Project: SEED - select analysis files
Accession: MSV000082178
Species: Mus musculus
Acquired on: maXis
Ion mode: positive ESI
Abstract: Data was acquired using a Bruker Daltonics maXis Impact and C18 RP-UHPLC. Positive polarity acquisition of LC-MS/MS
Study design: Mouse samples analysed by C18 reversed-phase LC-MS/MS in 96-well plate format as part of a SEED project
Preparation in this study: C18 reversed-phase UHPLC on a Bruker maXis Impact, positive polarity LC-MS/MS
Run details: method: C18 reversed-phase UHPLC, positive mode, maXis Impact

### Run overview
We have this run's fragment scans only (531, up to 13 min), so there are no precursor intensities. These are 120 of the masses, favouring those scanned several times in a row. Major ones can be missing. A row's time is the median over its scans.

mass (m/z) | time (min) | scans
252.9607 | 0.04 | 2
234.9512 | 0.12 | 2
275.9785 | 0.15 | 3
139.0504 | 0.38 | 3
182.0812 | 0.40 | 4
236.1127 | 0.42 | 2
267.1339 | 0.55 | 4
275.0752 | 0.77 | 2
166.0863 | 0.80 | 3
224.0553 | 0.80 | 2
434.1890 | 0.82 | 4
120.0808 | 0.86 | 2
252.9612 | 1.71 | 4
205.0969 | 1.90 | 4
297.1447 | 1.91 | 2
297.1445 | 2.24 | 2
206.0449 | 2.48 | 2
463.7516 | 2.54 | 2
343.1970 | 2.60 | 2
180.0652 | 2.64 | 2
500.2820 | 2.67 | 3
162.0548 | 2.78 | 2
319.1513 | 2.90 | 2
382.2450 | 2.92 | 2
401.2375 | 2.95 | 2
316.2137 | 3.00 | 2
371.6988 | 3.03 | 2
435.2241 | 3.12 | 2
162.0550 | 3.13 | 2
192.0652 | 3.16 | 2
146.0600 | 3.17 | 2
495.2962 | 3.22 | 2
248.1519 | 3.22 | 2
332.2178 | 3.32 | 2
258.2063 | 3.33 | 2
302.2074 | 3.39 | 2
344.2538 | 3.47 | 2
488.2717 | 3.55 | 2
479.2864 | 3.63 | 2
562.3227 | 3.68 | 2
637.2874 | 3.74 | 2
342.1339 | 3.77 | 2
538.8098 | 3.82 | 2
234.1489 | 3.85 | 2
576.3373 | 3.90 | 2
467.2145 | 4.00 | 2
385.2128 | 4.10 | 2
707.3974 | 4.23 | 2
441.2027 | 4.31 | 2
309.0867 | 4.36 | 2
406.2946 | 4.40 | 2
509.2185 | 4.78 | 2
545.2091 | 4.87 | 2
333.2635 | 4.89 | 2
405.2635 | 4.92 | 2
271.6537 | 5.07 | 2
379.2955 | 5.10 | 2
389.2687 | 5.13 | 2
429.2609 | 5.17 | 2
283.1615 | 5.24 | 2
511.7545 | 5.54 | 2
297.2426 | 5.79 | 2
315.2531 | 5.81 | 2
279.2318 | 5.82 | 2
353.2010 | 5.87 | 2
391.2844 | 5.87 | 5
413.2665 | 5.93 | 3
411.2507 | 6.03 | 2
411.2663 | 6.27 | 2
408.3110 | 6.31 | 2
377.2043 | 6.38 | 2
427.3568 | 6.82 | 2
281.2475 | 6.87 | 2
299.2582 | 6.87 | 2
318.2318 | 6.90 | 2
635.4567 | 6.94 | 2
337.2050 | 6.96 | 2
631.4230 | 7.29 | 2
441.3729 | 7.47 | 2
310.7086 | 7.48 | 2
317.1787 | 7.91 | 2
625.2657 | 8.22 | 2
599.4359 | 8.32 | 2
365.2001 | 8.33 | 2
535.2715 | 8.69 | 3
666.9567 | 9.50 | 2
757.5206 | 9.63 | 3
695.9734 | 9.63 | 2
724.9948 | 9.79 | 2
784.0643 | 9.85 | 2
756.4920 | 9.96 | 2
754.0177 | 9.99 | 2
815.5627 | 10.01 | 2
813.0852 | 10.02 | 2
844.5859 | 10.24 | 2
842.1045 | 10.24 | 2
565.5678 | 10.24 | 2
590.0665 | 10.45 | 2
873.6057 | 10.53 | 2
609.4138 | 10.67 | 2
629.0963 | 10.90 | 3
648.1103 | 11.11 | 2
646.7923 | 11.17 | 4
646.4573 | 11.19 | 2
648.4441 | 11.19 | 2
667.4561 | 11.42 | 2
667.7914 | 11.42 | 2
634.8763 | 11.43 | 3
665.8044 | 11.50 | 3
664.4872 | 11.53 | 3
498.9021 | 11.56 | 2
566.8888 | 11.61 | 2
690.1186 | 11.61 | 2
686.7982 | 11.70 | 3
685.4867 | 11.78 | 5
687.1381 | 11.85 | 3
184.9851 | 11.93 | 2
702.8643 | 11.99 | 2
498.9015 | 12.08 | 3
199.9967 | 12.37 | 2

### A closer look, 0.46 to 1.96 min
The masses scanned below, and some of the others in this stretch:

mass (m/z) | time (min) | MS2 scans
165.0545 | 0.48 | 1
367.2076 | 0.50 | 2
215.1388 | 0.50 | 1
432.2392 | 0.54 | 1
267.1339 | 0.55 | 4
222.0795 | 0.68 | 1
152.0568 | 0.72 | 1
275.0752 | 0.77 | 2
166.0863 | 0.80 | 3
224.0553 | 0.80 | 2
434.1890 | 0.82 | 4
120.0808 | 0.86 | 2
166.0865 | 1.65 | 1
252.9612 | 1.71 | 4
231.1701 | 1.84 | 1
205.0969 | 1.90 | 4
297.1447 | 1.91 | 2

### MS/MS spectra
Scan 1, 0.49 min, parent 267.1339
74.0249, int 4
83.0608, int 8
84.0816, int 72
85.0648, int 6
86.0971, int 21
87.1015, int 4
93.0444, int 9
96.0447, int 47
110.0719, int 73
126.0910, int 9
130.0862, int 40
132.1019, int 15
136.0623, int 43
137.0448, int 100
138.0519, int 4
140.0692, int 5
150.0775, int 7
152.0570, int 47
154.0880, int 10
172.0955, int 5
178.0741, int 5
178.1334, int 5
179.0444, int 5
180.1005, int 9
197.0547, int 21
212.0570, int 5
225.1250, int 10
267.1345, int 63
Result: Ion formula C13H19N2O4+; adduct and structure open. Estimated probability 0.93. Likely class: Carboxylic acids and derivatives. A better scan would help confirm this.
Possible structures for C13H18N2O4 [M+H]+ (probability): CC(=O)NC(CCCCn1ccc(=O)cc1)C(=O)O (in silico), p=0.10; CC(=O)NC(CCCC[n+]1cccc(O)c1)C(=O)[O-] (in silico), p=0.03; something else, p=0.87
Peaks: 83.0608 C4H7N2+; 84.0816 C5H10N+; 85.0648 C5H9O+; 86.0971 C5H12N+; 93.0444 C5H5N2+; 96.0447 C5H6NO+; 126.0910 C7H12NO+; 130.0862 C6H12NO2+; 132.1019 C6H14NO2+; 136.0623 C7H8N2O+•; 179.0444 C8H7N2O3+ loss of C5H12O; 267.1345 C13H19N2O4+ (precursor)

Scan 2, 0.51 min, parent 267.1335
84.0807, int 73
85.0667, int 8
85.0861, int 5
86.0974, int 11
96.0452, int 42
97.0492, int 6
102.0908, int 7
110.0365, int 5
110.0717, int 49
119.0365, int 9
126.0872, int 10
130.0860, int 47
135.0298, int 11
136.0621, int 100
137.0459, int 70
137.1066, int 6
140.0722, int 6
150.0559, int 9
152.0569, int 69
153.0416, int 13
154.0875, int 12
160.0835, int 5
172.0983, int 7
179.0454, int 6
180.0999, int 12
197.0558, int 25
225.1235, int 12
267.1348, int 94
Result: Ion formula probably C13H19N2O4+. A better scan would help confirm this.

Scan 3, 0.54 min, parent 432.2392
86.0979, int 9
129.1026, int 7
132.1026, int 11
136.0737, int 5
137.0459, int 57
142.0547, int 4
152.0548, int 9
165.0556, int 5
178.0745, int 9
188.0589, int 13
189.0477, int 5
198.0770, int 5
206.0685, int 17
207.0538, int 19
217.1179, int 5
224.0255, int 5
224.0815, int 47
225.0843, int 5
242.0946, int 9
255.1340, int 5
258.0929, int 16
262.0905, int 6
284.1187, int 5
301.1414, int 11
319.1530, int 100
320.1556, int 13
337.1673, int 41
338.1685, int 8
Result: By mass alone: 137.0459 C5H5N4O+, 132.1026 C6H14NO2+, 129.1026 C6H13N2O+.

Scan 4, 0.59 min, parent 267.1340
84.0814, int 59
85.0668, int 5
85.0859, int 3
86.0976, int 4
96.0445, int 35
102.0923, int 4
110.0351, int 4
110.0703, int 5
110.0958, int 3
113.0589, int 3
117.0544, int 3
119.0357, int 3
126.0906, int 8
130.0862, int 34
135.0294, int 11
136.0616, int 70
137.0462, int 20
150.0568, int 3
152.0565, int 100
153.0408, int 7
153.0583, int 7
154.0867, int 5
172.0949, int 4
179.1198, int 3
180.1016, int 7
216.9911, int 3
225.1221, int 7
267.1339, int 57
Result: Ion formula C13H19N2O4+; adduct and structure open. A better scan would help confirm this.

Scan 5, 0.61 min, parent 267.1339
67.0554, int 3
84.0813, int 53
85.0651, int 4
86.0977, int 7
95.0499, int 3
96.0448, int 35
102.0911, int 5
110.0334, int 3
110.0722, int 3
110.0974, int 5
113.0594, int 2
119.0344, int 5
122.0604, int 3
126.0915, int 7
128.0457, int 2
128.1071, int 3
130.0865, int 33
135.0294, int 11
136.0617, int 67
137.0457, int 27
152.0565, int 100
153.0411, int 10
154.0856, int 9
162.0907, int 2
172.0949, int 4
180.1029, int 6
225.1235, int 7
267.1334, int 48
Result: Ion formula C13H19N2O4+; adduct and structure open. A better scan would help confirm this.

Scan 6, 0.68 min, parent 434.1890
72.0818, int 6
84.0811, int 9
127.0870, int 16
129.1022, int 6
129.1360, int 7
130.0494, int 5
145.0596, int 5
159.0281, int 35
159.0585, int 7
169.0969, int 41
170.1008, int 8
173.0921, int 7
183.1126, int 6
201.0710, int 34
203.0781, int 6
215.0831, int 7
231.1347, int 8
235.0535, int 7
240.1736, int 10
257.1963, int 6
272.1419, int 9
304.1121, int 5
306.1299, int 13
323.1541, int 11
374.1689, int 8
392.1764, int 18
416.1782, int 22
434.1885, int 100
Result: C17H32N5O4S2+; most likely C17H31N5O4S2 as [M+H]+. No structure assigned. A better scan would help confirm this. Estimated probability 0.79.
Peaks: 72.0818 C4H10N+; 84.0811 C5H10N+; 127.0870 C6H11N2O+; 129.1022 C6H13N2O+; 130.0494 C5H8NO3+; 159.0281 C4H5N3O4+•; 159.0585 C6H11N2OS+; 169.0969 C8H13N2O2+; 173.0921 C7H13N2O3+; 183.1126 C9H15N2O2+; 215.0831 C7H13N5OS+•; 231.1347 C10H19N2O4+; 235.0535 C11H11N2O2S+; 272.1419 C12H22N3O2S+; 304.1121 C15H18N3O2S+; 306.1299 C12H24N3O2S2+; 323.1541 C15H23N4O2S+; 374.1689 C15H28N5O2S2+ loss of C2H4O2; 416.1782 C17H30N5O3S2+ loss of H2O; 434.1885 C17H32N5O4S2+ (precursor)

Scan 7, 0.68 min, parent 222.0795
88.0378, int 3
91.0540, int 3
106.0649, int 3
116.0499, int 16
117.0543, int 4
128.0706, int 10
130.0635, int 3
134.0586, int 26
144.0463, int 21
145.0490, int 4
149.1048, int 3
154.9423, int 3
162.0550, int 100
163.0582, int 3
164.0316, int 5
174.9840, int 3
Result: By mass alone: 128.0706 C6H10NO2+, 116.0499 C8H6N+.

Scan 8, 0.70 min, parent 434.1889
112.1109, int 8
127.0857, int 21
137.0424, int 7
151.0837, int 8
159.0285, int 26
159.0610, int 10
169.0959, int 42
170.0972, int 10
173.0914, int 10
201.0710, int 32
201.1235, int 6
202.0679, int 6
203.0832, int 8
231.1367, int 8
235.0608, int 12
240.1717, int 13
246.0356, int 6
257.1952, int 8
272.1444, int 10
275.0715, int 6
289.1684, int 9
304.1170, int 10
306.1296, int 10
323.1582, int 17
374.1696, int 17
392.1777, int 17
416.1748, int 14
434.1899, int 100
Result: C17H32N5O4S2+; most likely C17H31N5O4S2 as [M+H]+. No structure assigned. A better scan would help confirm this. Estimated probability 0.81.
Peaks: 137.0424 C8H9S+; 159.0285 C4H5N3O4+•; 169.0959 C6H11N5O+•; 173.0914 C7H13N2O3+; 201.1235 C9H17N2O3+; 202.0679 C12H12NS+; 231.1367 C13H17N3O+•; 289.1684 C12H25N4O2S+; 306.1296 C12H24N3O2S2+; 392.1777 C15H30N5O3S2+ loss of C2H2O; 434.1899 C17H32N5O4S2+ (precursor)

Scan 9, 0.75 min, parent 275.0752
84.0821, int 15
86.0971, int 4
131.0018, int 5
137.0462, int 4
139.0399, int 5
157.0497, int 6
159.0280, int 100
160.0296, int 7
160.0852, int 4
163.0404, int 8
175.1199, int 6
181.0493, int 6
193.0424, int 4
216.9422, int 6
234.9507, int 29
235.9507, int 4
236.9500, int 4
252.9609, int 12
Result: Tentatively Deoxyinosine, O=c1[nH]cnc2c1ncn2C1CC(O)C(CO)O1 or a related isomer (C10H12N4O4, [M+Na]+). Estimated probability 0.60. Likely class: Purine nucleosides.
Possible structures for C10H12N4O4 [M+Na]+ (probability): Deoxyinosine, O=c1[nH]cnc2c1ncn2C1CC(O)C(CO)O1, p=0.44; something else, p=0.56
Peaks: 137.0462 C5H5N4O+; 139.0399 C7H7O3+; 157.0497 C7H9O4+; 159.0280 C5H4N4NaO+; 160.0852 C7H11N3Na+

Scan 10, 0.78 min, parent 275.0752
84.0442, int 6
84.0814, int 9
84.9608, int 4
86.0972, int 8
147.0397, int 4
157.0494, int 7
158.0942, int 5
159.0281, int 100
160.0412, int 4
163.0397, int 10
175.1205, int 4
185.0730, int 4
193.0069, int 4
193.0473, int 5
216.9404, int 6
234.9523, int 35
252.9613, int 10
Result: Tentatively Deoxyinosine, O=c1[nH]cnc2c1ncn2C1CC(O)C(CO)O1 or a related isomer (C10H12N4O4, [M+Na]+). Estimated probability 0.60. Likely class: Purine nucleosides.
Possible structures for C10H12N4O4 [M+Na]+ (probability): Deoxyinosine, O=c1[nH]cnc2c1ncn2C1CC(O)C(CO)O1, p=0.44; something else, p=0.56
Peaks: 84.0442 C4H6NO+; 84.0814 C5H10N+; 159.0281 C5H4N4NaO+; 193.0473 C8H10NaO4+ loss of C2H2N4

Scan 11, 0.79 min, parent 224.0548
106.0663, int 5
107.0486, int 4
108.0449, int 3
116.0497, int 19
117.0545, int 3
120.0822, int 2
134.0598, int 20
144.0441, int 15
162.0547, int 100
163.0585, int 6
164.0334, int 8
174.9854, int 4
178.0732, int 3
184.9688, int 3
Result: C10H10NO5+; most likely C10H9NO5 as [M+H]+. No structure assigned. Estimated probability 0.88.
Possible structures for C10H9NO5 [M+H]+ (probability): 2,3-dihydro-3,5-dihydroxy-2-oxo-3-indoleacetic acid, O=C(O)CC1(O)C(=O)Nc2ccc(O)cc21, p=0.45; something else, p=0.55
Peaks: 116.0497 C8H6N+; 134.0598 C8H8NO+ loss of C2H2O4; 144.0441 C9H6NO+ loss of CH4O4; 162.0547 C9H8NO2+ loss of CH2O3; 164.0334 C8H6NO3+ loss of C2H4O2

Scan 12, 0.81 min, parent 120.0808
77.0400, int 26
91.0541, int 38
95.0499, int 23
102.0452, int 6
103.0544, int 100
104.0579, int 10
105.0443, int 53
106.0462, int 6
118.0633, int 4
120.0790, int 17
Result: Ion formula C8H10N+; adduct and structure open. A better scan would help confirm this. Estimated probability 0.98.
Peaks: 91.0541 C7H7+ loss of CH3N; 103.0544 C8H7+ loss of NH3

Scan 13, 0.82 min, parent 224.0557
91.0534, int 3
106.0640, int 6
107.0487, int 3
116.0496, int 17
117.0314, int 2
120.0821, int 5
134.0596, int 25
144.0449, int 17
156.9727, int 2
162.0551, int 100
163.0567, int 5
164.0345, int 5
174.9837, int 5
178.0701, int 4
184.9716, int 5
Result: C10H10NO5+; most likely C10H9NO5 as [M+H]+. No structure assigned. A better scan would help confirm this. Estimated probability 0.83.
Possible structures for C10H9NO5 [M+H]+ (probability): 2,3-dihydro-3,5-dihydroxy-2-oxo-3-indoleacetic acid, O=C(O)CC1(O)C(=O)Nc2ccc(O)cc21, p=0.37; something else, p=0.63
Peaks: 116.0496 C8H6N+; 134.0596 C8H8NO+ loss of C2H2O4; 144.0449 C9H6NO+ loss of CH4O4; 162.0551 C9H8NO2+ loss of CH2O3; 164.0345 C8H6NO3+ loss of C2H4O2

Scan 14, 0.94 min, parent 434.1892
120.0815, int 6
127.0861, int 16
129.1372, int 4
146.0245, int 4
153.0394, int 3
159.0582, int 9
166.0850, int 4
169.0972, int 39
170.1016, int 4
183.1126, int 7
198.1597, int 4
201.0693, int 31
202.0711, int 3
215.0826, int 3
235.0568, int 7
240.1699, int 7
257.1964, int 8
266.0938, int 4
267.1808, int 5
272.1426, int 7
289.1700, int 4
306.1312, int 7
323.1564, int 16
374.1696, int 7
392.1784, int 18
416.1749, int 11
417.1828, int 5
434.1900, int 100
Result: C17H32N5O4S2+; most likely C17H31N5O4S2 as [M+H]+. No structure assigned. A better scan would help confirm this. Estimated probability 0.81.
Peaks: 120.0815 C8H10N+; 127.0861 C6H11N2O+; 153.0394 C5H13OS2+; 159.0582 C6H11N2OS+; 166.0850 C7H10N4O+•; 169.0972 C8H13N2O2+; 183.1126 C9H15N2O2+; 198.1597 C10H20N3O+; 215.0826 C12H11N2O2+; 240.1699 C12H22N3O2+; 257.1964 C12H25N4O2+; 267.1808 C13H23N4O2+; 272.1426 C12H22N3O2S+; 289.1700 C12H25N4O2S+; 306.1312 C12H24N3O2S2+; 323.1564 C12H27N4O2S2+; 392.1784 C15H30N5O3S2+ loss of C2H2O; 434.1900 C17H32N5O4S2+ (precursor)

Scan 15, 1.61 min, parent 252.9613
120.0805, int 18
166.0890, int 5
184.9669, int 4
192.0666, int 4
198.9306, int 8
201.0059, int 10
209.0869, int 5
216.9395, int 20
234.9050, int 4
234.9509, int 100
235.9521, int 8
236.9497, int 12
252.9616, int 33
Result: Reads as inorganic or metal-containing ion. Estimated probability 0.80.

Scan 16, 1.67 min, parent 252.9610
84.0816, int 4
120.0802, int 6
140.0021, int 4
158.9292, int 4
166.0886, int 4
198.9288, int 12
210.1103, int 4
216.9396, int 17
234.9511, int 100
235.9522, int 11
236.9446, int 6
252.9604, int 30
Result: Reads as inorganic or metal-containing ion. Estimated probability 0.80.

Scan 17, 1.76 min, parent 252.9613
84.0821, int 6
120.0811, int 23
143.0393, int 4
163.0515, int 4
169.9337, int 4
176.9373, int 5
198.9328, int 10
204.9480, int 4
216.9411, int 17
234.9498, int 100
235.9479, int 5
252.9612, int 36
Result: Reads as inorganic or metal-containing ion. Estimated probability 0.80.

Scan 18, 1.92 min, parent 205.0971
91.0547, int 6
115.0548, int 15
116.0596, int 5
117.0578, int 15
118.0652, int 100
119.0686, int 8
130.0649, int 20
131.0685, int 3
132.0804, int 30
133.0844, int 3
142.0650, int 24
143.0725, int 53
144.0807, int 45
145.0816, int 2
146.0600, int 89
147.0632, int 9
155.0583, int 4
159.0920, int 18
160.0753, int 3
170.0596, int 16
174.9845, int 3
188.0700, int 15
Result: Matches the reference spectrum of Tryptophan. Formula C11H12N2O2, ion [M+H]+, structure NC(Cc1c[nH]c2ccccc12)C(=O)O. Stereochemistry is not determined. Compound class: Organoheterocyclic compounds / Indoles and derivatives.
Peaks: 91.0547 C7H7+; 115.0548 C9H7+ loss of C2H6N2O2; 117.0578 C8H7N+•; 118.0652 C8H8N+ loss of C3H5NO2; 130.0649 C9H8N+ indolylmethyl (quinolinium); 132.0804 C9H10N+ loss of C2H3NO2; 142.0650 C10H8N+ loss of CH5NO2; 143.0725 C10H9N+•; 144.0807 C10H10N+ loss of CH3NO2; 146.0600 C9H8NO+ loss of C2H5NO; 159.0920 C10H11N2+ tryptophan immonium; 170.0596 C11H8NO+ loss of H2O + NH3; 188.0700 C11H10NO2+ loss of NH3

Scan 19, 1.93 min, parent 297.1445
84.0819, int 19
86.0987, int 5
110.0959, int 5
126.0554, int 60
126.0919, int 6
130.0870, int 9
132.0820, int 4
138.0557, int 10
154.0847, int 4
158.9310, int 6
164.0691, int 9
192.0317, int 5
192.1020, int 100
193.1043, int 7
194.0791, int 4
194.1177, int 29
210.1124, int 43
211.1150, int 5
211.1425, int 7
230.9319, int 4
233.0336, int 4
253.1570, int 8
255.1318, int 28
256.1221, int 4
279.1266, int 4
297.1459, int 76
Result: C14H21N2O5+; most likely C14H20N2O5 as [M+H]+. No structure assigned. Estimated probability 0.96. Likely class: Carboxylic acids and derivatives.
Possible structures for C14H20N2O5 [M+H]+ (probability): CC(=O)NC(CCCCn1cc(O)c(=O)cc1C)C(=O)O (in silico), p=0.07; CC(=O)NC(CCCCn1ccc(=O)c(O)c1C)C(=O)O (in silico), p=0.05; CC(=O)NC(CCCCNCC(=O)c1ccco1)C(=O)O (in silico), p=0.04; something else, p=0.84
Peaks: 110.0959 C7H12N+; 126.0554 C6H8NO2+; 126.0919 C7H12NO+; 130.0870 C6H12NO2+; 138.0557 C7H8NO2+; 192.1020 C11H14NO2+; 194.1177 C11H16NO2+; 210.1124 C11H16NO3+ loss of C3H5NO2; 297.1459 C14H21N2O5+ (precursor)

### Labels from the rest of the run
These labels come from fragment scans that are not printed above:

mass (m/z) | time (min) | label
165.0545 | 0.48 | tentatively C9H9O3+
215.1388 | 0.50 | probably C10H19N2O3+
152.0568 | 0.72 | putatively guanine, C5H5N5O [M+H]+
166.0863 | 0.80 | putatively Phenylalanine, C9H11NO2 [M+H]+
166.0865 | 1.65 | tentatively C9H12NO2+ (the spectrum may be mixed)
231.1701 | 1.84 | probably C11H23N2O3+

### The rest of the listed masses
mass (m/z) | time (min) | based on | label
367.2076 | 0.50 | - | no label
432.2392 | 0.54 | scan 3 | no label
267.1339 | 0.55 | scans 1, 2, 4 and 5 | probably C13H19N2O4+
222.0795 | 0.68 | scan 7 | no label
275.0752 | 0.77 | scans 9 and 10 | tentatively Deoxyinosine or an isomer, C10H12N4O4 [M+Na]+
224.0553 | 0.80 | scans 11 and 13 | probably C10H9NO5 [M+H]+
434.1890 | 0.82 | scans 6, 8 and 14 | probably C17H31N5O4S2 [M+H]+
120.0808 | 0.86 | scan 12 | probably C8H10N+
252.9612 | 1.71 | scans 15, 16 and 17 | probably an inorganic or metal-containing ion
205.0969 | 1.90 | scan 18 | putatively Tryptophan, C11H12N2O2 [M+H]+
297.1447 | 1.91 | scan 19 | probably C14H20N2O5 [M+H]+